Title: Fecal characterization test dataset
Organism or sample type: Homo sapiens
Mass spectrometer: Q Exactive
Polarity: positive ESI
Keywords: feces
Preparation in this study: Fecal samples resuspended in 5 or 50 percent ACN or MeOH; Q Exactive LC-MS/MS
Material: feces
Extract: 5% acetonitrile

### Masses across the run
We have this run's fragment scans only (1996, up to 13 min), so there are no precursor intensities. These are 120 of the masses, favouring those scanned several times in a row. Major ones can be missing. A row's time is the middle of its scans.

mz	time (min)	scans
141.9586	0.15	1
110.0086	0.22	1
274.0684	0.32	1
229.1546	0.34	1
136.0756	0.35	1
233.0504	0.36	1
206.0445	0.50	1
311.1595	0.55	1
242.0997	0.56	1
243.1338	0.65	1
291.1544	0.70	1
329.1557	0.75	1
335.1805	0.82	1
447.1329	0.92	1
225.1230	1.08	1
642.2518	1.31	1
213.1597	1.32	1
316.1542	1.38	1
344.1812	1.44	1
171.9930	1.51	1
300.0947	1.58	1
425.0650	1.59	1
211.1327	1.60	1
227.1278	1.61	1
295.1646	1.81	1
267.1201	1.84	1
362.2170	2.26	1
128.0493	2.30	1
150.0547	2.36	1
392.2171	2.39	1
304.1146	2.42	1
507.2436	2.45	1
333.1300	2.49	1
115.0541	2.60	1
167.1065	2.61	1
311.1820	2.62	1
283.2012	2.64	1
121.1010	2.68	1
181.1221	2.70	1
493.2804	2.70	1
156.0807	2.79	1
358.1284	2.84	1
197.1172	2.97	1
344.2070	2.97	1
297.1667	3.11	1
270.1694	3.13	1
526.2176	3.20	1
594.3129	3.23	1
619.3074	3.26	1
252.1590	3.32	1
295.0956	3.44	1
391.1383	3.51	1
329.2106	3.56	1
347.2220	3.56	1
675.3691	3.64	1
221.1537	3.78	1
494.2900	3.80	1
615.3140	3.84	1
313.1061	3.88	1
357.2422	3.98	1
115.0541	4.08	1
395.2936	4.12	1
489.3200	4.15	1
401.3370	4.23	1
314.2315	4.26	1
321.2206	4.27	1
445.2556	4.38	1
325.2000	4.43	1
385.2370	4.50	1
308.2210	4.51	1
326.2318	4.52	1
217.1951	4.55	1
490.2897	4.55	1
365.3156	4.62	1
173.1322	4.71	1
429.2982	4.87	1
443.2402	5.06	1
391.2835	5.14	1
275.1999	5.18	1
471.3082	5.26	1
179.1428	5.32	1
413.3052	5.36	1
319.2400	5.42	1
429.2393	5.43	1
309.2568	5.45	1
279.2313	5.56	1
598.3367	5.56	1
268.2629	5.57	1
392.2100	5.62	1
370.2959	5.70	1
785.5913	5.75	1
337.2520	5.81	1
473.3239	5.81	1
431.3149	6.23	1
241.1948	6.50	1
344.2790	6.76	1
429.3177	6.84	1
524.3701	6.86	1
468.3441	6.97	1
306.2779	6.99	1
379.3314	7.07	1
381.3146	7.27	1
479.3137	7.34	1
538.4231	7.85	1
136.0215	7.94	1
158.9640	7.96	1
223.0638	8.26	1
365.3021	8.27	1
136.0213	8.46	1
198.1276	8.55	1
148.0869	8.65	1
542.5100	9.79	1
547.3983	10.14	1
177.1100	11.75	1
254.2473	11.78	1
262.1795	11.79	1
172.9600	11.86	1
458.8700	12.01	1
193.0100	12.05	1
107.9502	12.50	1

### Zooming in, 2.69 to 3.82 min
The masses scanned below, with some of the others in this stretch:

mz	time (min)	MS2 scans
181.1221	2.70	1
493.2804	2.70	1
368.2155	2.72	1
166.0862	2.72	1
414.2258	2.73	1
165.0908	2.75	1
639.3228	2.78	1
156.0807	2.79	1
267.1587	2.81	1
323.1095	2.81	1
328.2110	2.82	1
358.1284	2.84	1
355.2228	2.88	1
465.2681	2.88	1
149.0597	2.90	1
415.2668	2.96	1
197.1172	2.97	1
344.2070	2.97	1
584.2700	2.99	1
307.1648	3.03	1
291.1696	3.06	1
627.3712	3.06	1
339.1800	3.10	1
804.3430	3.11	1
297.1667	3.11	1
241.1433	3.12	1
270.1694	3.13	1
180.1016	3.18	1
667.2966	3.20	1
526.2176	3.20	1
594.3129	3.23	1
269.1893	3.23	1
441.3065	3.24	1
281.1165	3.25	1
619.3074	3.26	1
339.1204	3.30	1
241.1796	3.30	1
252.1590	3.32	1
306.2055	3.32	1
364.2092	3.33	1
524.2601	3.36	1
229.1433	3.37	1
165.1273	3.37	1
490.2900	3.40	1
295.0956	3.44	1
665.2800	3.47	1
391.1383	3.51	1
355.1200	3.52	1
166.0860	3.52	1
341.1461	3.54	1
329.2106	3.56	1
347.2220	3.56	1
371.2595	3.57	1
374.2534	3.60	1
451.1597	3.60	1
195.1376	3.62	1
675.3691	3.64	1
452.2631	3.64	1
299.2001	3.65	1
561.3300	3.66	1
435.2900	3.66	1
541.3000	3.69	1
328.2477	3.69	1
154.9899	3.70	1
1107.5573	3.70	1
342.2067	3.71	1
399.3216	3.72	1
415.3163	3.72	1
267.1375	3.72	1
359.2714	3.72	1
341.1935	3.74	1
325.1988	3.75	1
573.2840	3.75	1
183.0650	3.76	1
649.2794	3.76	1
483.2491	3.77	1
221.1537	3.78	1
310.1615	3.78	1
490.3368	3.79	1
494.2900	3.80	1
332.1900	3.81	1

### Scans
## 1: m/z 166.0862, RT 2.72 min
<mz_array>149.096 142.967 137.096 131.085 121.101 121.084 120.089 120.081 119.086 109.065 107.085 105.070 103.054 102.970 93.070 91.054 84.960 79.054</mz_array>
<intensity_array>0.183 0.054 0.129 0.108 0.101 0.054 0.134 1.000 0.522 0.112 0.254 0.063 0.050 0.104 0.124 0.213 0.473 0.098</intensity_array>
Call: Ion formula C9H12NO2+; adduct and structure open. Possibly formed in the source.

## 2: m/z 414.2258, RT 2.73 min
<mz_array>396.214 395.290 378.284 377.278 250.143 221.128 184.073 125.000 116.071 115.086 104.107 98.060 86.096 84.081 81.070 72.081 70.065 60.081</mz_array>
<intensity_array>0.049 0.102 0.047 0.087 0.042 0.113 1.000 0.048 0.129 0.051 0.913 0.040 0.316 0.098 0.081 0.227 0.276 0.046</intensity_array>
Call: Ranked ion formulas (unconfirmed): C17H37NO8P+ 0.54. Top candidate: [M+H]+ of C17H36NO8P. Under C17H37NO8P+: fragment formulas: 396.214 C17H35NO7P+, 250.143 C14H20NO3+, 184.073 C5H15NO4P+, 125.000 C2H6O4P+, 116.071 C5H10NO2+, 104.107 C5H14NO+, 86.096 C5H12N+, 84.081 C5H10N+, 81.070 C6H9+, 72.081 C4H10N+, 70.065 C4H8N+, 60.081 C3H10N+.

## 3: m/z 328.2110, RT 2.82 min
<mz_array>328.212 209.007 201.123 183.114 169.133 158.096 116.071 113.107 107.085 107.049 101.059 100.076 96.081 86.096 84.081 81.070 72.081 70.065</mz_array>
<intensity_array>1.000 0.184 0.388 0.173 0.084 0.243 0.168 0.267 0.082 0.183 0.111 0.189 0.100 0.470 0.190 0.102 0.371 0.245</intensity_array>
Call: Tentative composition C17H30NO5+.
Annotated peaks: 70.065: C4H8N+ | 72.081: C4H10N+ | 81.070: C6H9+ | 84.081: C5H10N+ | 86.096: C5H12N+ | 96.081: C6H10N+ | 100.076: C5H10NO+ | 101.059: C5H9O2+ | 107.049: C7H7O+ | 107.085: C8H11+ | 116.071: C5H10NO2+ | 158.096: C11H12N+ | 328.212: precursor

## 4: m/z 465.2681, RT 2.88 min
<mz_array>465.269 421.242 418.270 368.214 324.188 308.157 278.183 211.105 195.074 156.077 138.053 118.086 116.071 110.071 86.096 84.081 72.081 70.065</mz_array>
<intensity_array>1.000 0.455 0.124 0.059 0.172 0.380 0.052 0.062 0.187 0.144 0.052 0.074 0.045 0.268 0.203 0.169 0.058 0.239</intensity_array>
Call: Tentative composition C23H37N4O6+. A better scan would help confirm this.
Ranked candidates for C23H36N4O6 [M+H]+: 7% CC(C)CC(NC(=O)C(N)C(C)C)C(=O)NC(Cc1ccccc1)C(=O)NC(CO)C(=O)O (in silico) | 3% CCC(C)C(NC(=O)C(N)C(C)C)C(=O)NC(Cc1ccccc1)C(=O)NC(CO)C(=O)O (in silico) | 90% none of these
Annotated peaks: 70.065: C4H8N+ | 72.081: C4H10N+ | 84.081: C5H10N+ | 86.096: C5H12N+ | 110.071: C5H8N3+ | 116.071: C5H10NO2+ | 118.086: C5H12NO2+ | 156.077: C6H10N3O2+ | 421.242: C21H33N4O5+ (loss of C2H4O) | 465.269: precursor

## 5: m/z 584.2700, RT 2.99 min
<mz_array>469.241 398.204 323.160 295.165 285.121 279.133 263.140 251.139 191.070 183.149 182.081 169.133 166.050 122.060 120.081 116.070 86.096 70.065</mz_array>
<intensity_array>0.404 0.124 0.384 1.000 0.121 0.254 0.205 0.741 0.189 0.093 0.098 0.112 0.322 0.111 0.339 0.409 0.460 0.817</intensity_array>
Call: C27H39N5NaO8+; most likely C27H39N5O8 as [M+Na]+. No structure assigned. Likely class: Polypeptides. This ion alone may not settle the call.
Annotated peaks: 70.065: C4H8N+ | 86.096: C5H12N+ | 116.070: C5H10NO2+ | 120.081: C8H10N+ | 122.060: C7H8NO+ | 166.050: C8H8NO3+ | 169.133: C9H17N2O+ | 182.081: C9H12NO3+ | 183.149: C10H19N2O+ | 191.070: C11H11O3+ | 251.139: C13H19N2O3+ | 279.133: C14H19N2O4+ | 285.121: C14H18N2NaO3+ | 295.165: C15H23N2O4+ | 323.160: C16H23N2O5+ | 469.241: C23H34N4NaO5+

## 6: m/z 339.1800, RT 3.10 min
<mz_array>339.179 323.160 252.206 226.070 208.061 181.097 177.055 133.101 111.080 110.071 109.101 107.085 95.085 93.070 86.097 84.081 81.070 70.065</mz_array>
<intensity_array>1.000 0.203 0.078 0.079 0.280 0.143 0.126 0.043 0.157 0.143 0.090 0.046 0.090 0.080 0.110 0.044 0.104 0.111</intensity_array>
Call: Fragments with one fitting formula: 133.101 C10H13+, 110.071 C5H8N3+, 109.101 C8H13+, 107.085 C8H11+, 95.085 C7H11+, 93.070 C7H9+, 86.097 C5H12N+, 84.081 C5H10N+, 81.070 C6H9+, 70.065 C4H8N+. Possible markers: 110.071 (histidine immonium), 86.097 (leucine or isoleucine immonium), 84.081 (lysine or pipecolate immonium).

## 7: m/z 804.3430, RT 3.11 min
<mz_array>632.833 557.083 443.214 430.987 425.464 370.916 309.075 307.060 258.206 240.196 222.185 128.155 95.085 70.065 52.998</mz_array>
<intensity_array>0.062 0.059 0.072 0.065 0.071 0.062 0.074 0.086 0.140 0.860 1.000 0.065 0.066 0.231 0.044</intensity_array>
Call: Fragments with one fitting formula: 95.085 C7H11+, 70.065 C4H8N+. Possible markers: 70.065 (proline immonium).

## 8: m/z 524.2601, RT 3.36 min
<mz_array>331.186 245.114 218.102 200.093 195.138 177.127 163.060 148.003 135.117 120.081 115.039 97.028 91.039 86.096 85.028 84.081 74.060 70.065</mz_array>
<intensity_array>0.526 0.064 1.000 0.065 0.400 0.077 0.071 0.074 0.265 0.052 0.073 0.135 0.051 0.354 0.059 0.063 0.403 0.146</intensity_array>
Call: Fragments with one fitting formula: 135.117 C10H15+, 120.081 C8H10N+, 115.039 C5H7O3+, 97.028 C5H5O2+, 91.039 C3H7O3+, 86.096 C5H12N+, 85.028 C4H5O2+, 84.081 C5H10N+, 74.060 C3H8NO+, 70.065 C4H8N+. Possible markers: 86.096 (leucine or isoleucine immonium). Ranked ion formulas (unconfirmed): C25H38N3O9+ 0.10.

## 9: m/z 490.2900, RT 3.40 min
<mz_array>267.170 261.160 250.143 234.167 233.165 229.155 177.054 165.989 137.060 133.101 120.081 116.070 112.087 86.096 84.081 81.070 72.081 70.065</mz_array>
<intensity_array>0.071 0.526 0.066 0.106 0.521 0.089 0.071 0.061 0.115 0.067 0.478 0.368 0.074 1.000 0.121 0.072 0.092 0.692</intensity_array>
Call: Ranked ion formulas (unconfirmed): C26H40N3O6+ 0.50. Top candidate: [M+H]+ of C26H39N3O6. Under C26H40N3O6+: fragments: 267.170 C14H23N2O3+, 261.160 C15H21N2O2+, 250.143 C14H20NO3+, 233.165 C14H21N2O+, 229.155 C11H21N2O3+, 177.054 C10H9O3+, 137.060 C8H9O2+, 133.101 C10H13+, 120.081 C8H10N+, 116.070 C5H10NO2+, 112.087 C5H10N3+, 86.096 C5H12N+, 84.081 C5H10N+, 81.070 C6H9+, 72.081 C4H10N+, 70.065 C4H8N+.

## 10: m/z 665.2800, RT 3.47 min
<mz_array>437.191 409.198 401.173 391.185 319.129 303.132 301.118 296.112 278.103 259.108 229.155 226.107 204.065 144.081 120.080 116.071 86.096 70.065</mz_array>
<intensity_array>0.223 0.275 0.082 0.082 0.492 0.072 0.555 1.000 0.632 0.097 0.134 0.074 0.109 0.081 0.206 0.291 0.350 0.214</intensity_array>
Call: C34H41N4O10+; most likely C34H40N4O10 as [M+H]+. No structure assigned. A better scan would help confirm this.
Annotated peaks: 70.065: C4H8N+ | 86.096: C5H12N+ | 116.071: C5H10NO2+ | 120.080: C8H10N+ | 144.081: C10H10N+ | 204.065: C11H10NO3+ | 226.107: C11H16NO4+ | 229.155: C11H21N2O3+ | 259.108: C14H15N2O3+ | 278.103: C14H16NO5+ | 296.112: C14H18NO6+ | 301.118: C16H17N2O4+ | 319.129: C16H19N2O5+ | 391.185: C20H27N2O6+ | 401.173: C26H25O4+ | 409.198: C20H29N2O7+

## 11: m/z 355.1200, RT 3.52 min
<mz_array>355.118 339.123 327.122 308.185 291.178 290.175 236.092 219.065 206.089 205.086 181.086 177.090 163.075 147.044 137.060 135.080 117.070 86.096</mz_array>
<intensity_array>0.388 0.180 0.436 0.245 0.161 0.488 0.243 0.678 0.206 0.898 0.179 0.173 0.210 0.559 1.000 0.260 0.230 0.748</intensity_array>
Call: Fragments with one fitting formula: 135.080 C9H11O+, 117.070 C9H9+, 86.096 C5H12N+. Possible markers: 86.096 (leucine or isoleucine immonium).

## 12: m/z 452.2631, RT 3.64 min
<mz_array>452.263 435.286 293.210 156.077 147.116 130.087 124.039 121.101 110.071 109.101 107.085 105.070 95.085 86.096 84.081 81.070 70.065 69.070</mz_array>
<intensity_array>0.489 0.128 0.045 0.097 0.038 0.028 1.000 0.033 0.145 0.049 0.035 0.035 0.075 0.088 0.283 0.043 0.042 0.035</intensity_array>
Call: Fragments with one fitting formula: 156.077 C6H10N3O2+, 124.039 C6H6NO2+, 110.071 C5H8N3+, 95.085 C7H11+, 86.096 C5H12N+, 84.081 C5H10N+. Possible markers: 84.081 (lysine or pipecolate immonium).

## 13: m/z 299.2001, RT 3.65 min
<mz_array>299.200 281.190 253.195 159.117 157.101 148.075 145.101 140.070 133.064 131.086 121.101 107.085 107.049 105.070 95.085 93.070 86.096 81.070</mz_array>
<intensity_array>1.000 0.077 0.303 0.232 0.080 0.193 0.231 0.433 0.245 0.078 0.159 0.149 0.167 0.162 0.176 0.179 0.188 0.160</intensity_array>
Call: Losses from the precursor: H2O to 281.190, CH2O2 to 253.195. Fragments with one fitting formula: 159.117 C12H15+, 157.101 C12H13+, 145.101 C11H13+, 131.086 C10H11+, 121.101 C9H13+, 107.085 C8H11+, 107.049 C7H7O+, 105.070 C8H9+, 95.085 C7H11+, 93.070 C7H9+, 86.096 C5H12N+, 81.070 C6H9+. Possible markers: 86.096 (leucine or isoleucine immonium).

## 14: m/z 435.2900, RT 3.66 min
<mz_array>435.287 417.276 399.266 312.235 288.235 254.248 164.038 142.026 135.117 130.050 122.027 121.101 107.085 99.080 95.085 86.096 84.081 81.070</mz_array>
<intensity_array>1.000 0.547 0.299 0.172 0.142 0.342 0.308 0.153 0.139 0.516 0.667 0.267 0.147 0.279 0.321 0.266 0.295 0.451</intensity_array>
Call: Fragments with one fitting formula: 135.117 C10H15+, 130.050 C5H8NO3+, 121.101 C9H13+, 107.085 C8H11+, 95.085 C7H11+, 86.096 C5H12N+, 84.081 C5H10N+, 81.070 C6H9+. Possible markers: 86.096 (leucine or isoleucine immonium), 84.081 (lysine or pipecolate immonium).

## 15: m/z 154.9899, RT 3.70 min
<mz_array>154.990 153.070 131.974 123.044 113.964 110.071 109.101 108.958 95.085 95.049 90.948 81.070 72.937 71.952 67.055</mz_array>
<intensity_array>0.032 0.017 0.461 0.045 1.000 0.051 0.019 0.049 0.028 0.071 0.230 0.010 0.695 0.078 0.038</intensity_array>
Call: Reads as inorganic or metal-containing ion.

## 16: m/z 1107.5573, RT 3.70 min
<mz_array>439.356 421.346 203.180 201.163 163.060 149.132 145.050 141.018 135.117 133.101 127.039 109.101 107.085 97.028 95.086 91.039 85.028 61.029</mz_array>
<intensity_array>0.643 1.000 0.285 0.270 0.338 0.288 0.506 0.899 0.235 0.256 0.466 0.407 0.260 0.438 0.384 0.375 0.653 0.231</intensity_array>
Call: Tentatively CC1(C)CC2C3=CCC4C5(C)CCC(OC6OC(C(=O)O)C(O)C(O)C6OC6OC(CO)C(O)C(O)C6OC6OC(CO)C(O)C(O)C6O)C(C)(CO)C5CCC4(C)C3(C)CCC2(C)C(OC2OCC(O)C(O)C2O)C1O or a related isomer (C53H86O24, [M+H]+). Likely class: Prenol lipids.
Annotated peaks: 61.029: C2H5O2+ | 85.028: C4H5O2+ | 91.039: C3H7O3+ | 95.086: C7H11+ | 97.028: C5H5O2+ | 107.085: C8H11+ | 109.101: C8H13+ | 127.039: C6H7O3+ | 133.101: C10H13+ | 135.117: C10H15+ | 141.018: C6H5O4+ | 145.050: C6H9O4+ | 149.132: C11H17+ | 163.060: C6H11O5+ | 201.163: C15H21+ | 203.180: C15H23+ | 421.346: C30H45O+ | 439.356: C30H47O2+

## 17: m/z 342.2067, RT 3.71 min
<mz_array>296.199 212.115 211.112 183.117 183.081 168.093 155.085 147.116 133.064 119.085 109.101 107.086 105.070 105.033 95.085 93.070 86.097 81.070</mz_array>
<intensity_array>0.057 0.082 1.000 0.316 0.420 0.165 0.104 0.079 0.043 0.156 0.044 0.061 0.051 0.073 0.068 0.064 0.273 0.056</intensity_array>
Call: Tentative composition C21H28NO3+.
Annotated peaks: 81.070: C6H9+ | 86.097: C5H12N+ | 93.070: C7H9+ | 95.085: C7H11+ | 105.033: C7H5O+ | 105.070: C8H9+ | 107.086: C8H11+ | 109.101: C8H13+ | 119.085: C9H11+ | 133.064: C9H9O+ | 147.116: C11H15+ | 155.085: C12H11+ | 168.093: C13H12+• | 183.081: C13H11O+ | 183.117: C14H15+ | 211.112: C15H15O+ | 296.199: C20H26NO+ (loss of CH2O2)

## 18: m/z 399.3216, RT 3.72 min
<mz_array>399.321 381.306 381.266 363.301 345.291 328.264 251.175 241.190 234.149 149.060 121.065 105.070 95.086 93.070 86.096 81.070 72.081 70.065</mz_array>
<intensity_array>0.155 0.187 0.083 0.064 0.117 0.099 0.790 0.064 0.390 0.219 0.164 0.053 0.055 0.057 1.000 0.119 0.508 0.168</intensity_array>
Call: Tentative composition C22H43N2O4+. This spectrum alone may not be enough to confirm it.
Ranked candidates for C22H42N2O4 [M+H]+: 39% methyl (2S)-5-amino-2-(hexadecanoylamino)-5-oxopentanoate, CCCCCCCCCCCCCCCC(=O)NC(CCC(N)=O)C(=O)OC | 61% none of these
Annotated peaks: 70.065: C4H8N+ | 72.081: C4H10N+ | 81.070: C6H9+ | 86.096: C5H12N+ | 93.070: C7H9+ | 95.086: C7H11+ | 105.070: C8H9+ | 121.065: C8H9O+ | 149.060: C9H9O2+ | 241.190: C13H25N2O2+ | 328.264: C22H34NO+ | 345.291: C22H37N2O+ (loss of 3 H2O) | 363.301: C22H39N2O2+ (loss of 2 H2O) | 399.321: precursor

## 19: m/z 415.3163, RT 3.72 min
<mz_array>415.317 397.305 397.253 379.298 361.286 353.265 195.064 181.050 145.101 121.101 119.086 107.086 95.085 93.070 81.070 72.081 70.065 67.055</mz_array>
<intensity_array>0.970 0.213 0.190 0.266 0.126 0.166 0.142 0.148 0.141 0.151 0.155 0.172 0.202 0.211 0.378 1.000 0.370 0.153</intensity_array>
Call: C22H43N2O5+; most likely C22H42N2O5 as [M+H]+. No structure assigned. A better scan would help confirm this.
Annotated peaks: 67.055: C5H7+ | 70.065: C4H8N+ | 72.081: C4H10N+ | 81.070: C6H9+ | 93.070: C7H9+ | 95.085: C7H11+ | 107.086: C8H11+ | 119.086: C9H11+ | 121.101: C9H13+ | 145.101: C11H13+ | 181.050: C9H9O4+ | 195.064: C10H11O4+ | 361.286: C22H37N2O2+ (loss of 3 H2O) | 397.305: C22H41N2O4+ (loss of H2O) | 415.317: precursor

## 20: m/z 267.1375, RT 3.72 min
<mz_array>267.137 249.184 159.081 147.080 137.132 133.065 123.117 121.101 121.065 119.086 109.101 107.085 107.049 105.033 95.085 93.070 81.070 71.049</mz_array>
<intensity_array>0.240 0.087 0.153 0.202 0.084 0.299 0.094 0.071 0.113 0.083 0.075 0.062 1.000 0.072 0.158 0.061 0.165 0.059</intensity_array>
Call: C18H19O2+; most likely C18H18O2 as [M+H]+. No structure assigned.
Ranked candidates for C18H18O2 [M+H]+: 7% 4b,5,6,10b,11,12-hexahydrochrysene-2,8-diol, Oc1ccc2c(c1)CCC1c3ccc(O)cc3CCC21 | 5% Oc1ccc2c(c1)CCC1(C2)Cc2ccc(O)cc2C1 | 4% Oc1ccc2c(c1)CC1(CC2)Cc2ccc(O)cc2C1 | 84% none of these
Annotated peaks: 71.049: C4H7O+ | 81.070: C6H9+ | 93.070: C7H9+ | 95.085: C7H11+ | 105.033: C7H5O+ | 107.049: C7H7O+ | 107.085: C8H11+ | 109.101: C8H13+ | 119.086: C9H11+ | 121.065: C8H9O+ | 121.101: C9H13+ | 133.065: C9H9O+ | 147.080: C10H11O+ | 159.081: C11H11O+ | 267.137: precursor

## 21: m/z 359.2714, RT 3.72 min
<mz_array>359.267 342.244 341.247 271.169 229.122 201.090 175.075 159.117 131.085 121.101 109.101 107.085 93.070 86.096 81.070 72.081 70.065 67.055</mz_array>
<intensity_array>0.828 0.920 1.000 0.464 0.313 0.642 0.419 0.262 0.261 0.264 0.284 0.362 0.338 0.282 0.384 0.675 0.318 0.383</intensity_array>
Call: Fragments with one fitting formula: 159.117 C12H15+, 131.085 C10H11+, 121.101 C9H13+, 109.101 C8H13+, 107.085 C8H11+, 93.070 C7H9+, 86.096 C5H12N+, 81.070 C6H9+, 72.081 C4H10N+, 70.065 C4H8N+, 67.055 C5H7+. Possible markers: 86.096 (leucine or isoleucine immonium), 70.065 (proline immonium).

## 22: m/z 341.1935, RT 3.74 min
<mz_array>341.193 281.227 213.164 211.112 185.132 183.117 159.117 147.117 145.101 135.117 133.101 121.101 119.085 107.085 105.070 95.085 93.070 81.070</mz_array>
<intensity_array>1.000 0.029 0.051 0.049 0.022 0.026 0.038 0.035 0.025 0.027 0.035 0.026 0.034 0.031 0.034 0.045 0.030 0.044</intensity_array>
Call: Fragments with one fitting formula: 159.117 C12H15+, 147.117 C11H15+, 145.101 C11H13+, 135.117 C10H15+, 133.101 C10H13+, 121.101 C9H13+, 119.085 C9H11+, 107.085 C8H11+, 105.070 C8H9+, 95.085 C7H11+, 93.070 C7H9+, 81.070 C6H9+.

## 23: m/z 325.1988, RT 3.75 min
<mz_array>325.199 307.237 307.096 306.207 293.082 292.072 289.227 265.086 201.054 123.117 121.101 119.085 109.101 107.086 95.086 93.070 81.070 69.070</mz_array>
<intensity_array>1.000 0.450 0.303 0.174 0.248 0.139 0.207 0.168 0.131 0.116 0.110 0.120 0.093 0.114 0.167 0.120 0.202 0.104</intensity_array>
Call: Fragments with one fitting formula: 123.117 C9H15+, 121.101 C9H13+, 119.085 C9H11+, 109.101 C8H13+, 107.086 C8H11+, 95.086 C7H11+, 93.070 C7H9+, 81.070 C6H9+, 69.070 C5H9+.

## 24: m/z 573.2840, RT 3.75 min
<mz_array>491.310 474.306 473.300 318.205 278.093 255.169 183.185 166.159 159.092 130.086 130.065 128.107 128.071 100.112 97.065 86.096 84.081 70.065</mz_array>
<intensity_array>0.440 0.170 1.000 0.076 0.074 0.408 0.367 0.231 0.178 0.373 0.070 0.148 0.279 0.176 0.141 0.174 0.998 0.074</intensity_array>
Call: Fragments with one fitting formula: 166.159 C11H20N+, 159.092 C10H11N2+, 130.086 C6H12NO2+, 130.065 C9H8N+, 128.107 C7H14NO+, 128.071 C6H10NO2+, 100.112 C6H14N+, 97.065 C6H9O+, 86.096 C5H12N+, 84.081 C5H10N+, 70.065 C4H8N+. Possible markers: 159.092 (tryptophan immonium), 86.096 (leucine or isoleucine immonium), 84.081 (lysine or pipecolate immonium).

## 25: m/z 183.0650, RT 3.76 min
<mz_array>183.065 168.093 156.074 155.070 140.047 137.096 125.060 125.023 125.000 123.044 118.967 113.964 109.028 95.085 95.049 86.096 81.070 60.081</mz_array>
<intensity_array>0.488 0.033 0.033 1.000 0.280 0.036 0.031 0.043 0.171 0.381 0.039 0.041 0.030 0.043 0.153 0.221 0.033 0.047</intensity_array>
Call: Losses from the precursor: CO to 155.070, C2H4O2 to 123.044. Fragments with one fitting formula: 155.070 C8H11O3+, 123.044 C7H7O2+, 95.049 C6H7O+.

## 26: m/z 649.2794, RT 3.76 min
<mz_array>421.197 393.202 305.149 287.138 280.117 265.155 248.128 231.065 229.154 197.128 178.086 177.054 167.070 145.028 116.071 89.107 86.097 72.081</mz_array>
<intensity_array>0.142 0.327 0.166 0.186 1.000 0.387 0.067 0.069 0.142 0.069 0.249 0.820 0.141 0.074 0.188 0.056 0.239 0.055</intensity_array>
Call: Fragments with one fitting formula: 116.071 C5H10NO2+, 89.107 C4H13N2+, 86.097 C5H12N+, 72.081 C4H10N+. Possible markers: 86.097 (leucine or isoleucine immonium). Ranked ion formulas (unconfirmed): C28H45N2O15+ 0.17.

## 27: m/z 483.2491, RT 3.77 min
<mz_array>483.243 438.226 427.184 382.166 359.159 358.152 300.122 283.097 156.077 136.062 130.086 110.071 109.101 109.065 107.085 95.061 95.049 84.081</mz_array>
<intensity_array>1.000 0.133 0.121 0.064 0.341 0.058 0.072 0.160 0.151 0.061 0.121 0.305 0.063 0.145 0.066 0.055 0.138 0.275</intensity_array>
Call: Fragments with one fitting formula: 156.077 C6H10N3O2+, 136.062 C5H6N5+, 130.086 C6H12NO2+, 110.071 C5H8N3+, 109.101 C8H13+, 109.065 C7H9O+, 107.085 C8H11+, 95.061 C5H7N2+, 95.049 C6H7O+, 84.081 C5H10N+. Possible markers: 136.062 (protonated adenine), 110.071 (histidine immonium), 84.081 (lysine or pipecolate immonium).

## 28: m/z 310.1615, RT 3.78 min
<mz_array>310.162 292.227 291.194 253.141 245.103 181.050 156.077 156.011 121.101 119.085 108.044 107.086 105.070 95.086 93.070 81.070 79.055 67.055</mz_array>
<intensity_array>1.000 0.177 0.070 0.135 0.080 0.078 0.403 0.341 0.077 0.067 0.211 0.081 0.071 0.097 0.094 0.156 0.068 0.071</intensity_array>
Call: Fragments with one fitting formula: 121.101 C9H13+, 119.085 C9H11+, 108.044 C6H6NO+, 107.086 C8H11+, 105.070 C8H9+, 95.086 C7H11+, 93.070 C7H9+, 81.070 C6H9+, 79.055 C6H7+, 67.055 C5H7+.

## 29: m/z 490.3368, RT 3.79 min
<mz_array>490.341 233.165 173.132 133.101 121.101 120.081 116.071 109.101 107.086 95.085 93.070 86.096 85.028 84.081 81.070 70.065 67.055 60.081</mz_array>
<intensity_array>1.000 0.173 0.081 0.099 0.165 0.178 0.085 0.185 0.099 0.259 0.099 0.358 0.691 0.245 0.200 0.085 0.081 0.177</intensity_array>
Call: Ranked ion formulas (unconfirmed): C25H48NO8+ 0.72. Under C25H48NO8+: fragment formulas: 173.132 C13H17+, 133.101 C10H13+, 121.101 C9H13+, 109.101 C8H13+, 107.086 C8H11+, 95.085 C7H11+, 93.070 C7H9+, 85.028 C4H5O2+, 81.070 C6H9+, 67.055 C5H7+.

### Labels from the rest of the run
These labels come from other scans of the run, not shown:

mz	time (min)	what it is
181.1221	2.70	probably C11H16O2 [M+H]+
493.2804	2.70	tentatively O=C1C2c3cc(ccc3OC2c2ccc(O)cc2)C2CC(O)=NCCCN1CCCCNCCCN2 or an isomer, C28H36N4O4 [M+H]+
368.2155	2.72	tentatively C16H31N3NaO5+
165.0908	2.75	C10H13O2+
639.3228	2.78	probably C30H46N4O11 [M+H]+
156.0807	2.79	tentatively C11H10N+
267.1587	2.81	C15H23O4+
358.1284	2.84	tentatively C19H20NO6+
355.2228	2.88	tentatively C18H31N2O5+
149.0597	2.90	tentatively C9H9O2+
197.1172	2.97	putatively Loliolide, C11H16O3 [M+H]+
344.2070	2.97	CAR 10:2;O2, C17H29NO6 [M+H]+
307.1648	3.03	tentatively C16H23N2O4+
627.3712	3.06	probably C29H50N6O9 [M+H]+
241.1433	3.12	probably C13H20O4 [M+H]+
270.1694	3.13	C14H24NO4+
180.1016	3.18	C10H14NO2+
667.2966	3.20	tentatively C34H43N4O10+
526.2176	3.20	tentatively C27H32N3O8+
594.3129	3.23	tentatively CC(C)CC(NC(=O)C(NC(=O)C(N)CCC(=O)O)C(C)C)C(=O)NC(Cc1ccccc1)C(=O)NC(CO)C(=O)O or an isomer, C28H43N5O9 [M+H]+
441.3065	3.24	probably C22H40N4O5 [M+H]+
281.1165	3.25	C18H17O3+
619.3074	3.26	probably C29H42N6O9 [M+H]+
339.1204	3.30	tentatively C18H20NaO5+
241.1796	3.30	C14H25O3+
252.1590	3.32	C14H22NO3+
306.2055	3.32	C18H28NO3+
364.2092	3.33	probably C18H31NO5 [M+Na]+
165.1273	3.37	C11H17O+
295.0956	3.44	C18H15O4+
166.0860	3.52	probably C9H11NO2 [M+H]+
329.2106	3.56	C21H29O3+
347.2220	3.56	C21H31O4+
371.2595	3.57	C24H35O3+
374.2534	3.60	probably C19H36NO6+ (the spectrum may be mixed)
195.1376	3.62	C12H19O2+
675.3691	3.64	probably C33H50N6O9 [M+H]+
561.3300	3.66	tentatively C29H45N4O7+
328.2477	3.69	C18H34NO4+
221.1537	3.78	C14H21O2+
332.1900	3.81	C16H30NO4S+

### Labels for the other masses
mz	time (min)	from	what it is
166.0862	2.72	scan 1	probably C9H12NO2+
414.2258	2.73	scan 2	not assigned
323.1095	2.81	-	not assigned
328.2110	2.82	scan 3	tentatively C17H30NO5+
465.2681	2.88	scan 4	tentatively C23H37N4O6+
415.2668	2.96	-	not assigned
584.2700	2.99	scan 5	probably C27H39N5O8 [M+Na]+
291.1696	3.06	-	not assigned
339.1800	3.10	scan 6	not assigned
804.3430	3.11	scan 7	not assigned
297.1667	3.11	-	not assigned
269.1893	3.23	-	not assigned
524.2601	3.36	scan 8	not assigned
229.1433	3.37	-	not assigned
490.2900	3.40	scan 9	not assigned
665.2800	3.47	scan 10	probably C34H40N4O10 [M+H]+
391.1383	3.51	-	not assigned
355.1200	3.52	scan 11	not assigned
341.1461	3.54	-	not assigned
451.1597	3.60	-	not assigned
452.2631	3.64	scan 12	not assigned
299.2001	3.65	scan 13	not assigned
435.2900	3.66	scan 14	not assigned
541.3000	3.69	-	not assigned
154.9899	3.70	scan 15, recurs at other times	probably an inorganic or metal-containing ion (perhaps background, or a peak's tail)
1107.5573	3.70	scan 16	tentatively CC1(C)CC2C3=CCC4C5(C)CCC(OC6OC(C(=O)O)C(O)C(O)C6OC6OC(CO)C(O)C(O)C6OC6OC(CO)C(O)C(O)C6O)C(C)(CO)C5CCC4(C)C3(C)CCC2(C)C(OC2OCC(O)C(O)C2O)C1O or an isomer, C53H86O24 [M+H]+
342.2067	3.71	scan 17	tentatively C21H28NO3+
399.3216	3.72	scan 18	tentatively C22H43N2O4+
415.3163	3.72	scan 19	probably C22H42N2O5 [M+H]+
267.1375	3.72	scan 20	probably C18H18O2 [M+H]+
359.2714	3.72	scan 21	not assigned
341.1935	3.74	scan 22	not assigned
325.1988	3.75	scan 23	not assigned
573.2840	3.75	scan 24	not assigned
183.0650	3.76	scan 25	not assigned
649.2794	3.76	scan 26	not assigned
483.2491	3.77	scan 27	not assigned
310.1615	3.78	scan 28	not assigned
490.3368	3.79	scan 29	not assigned
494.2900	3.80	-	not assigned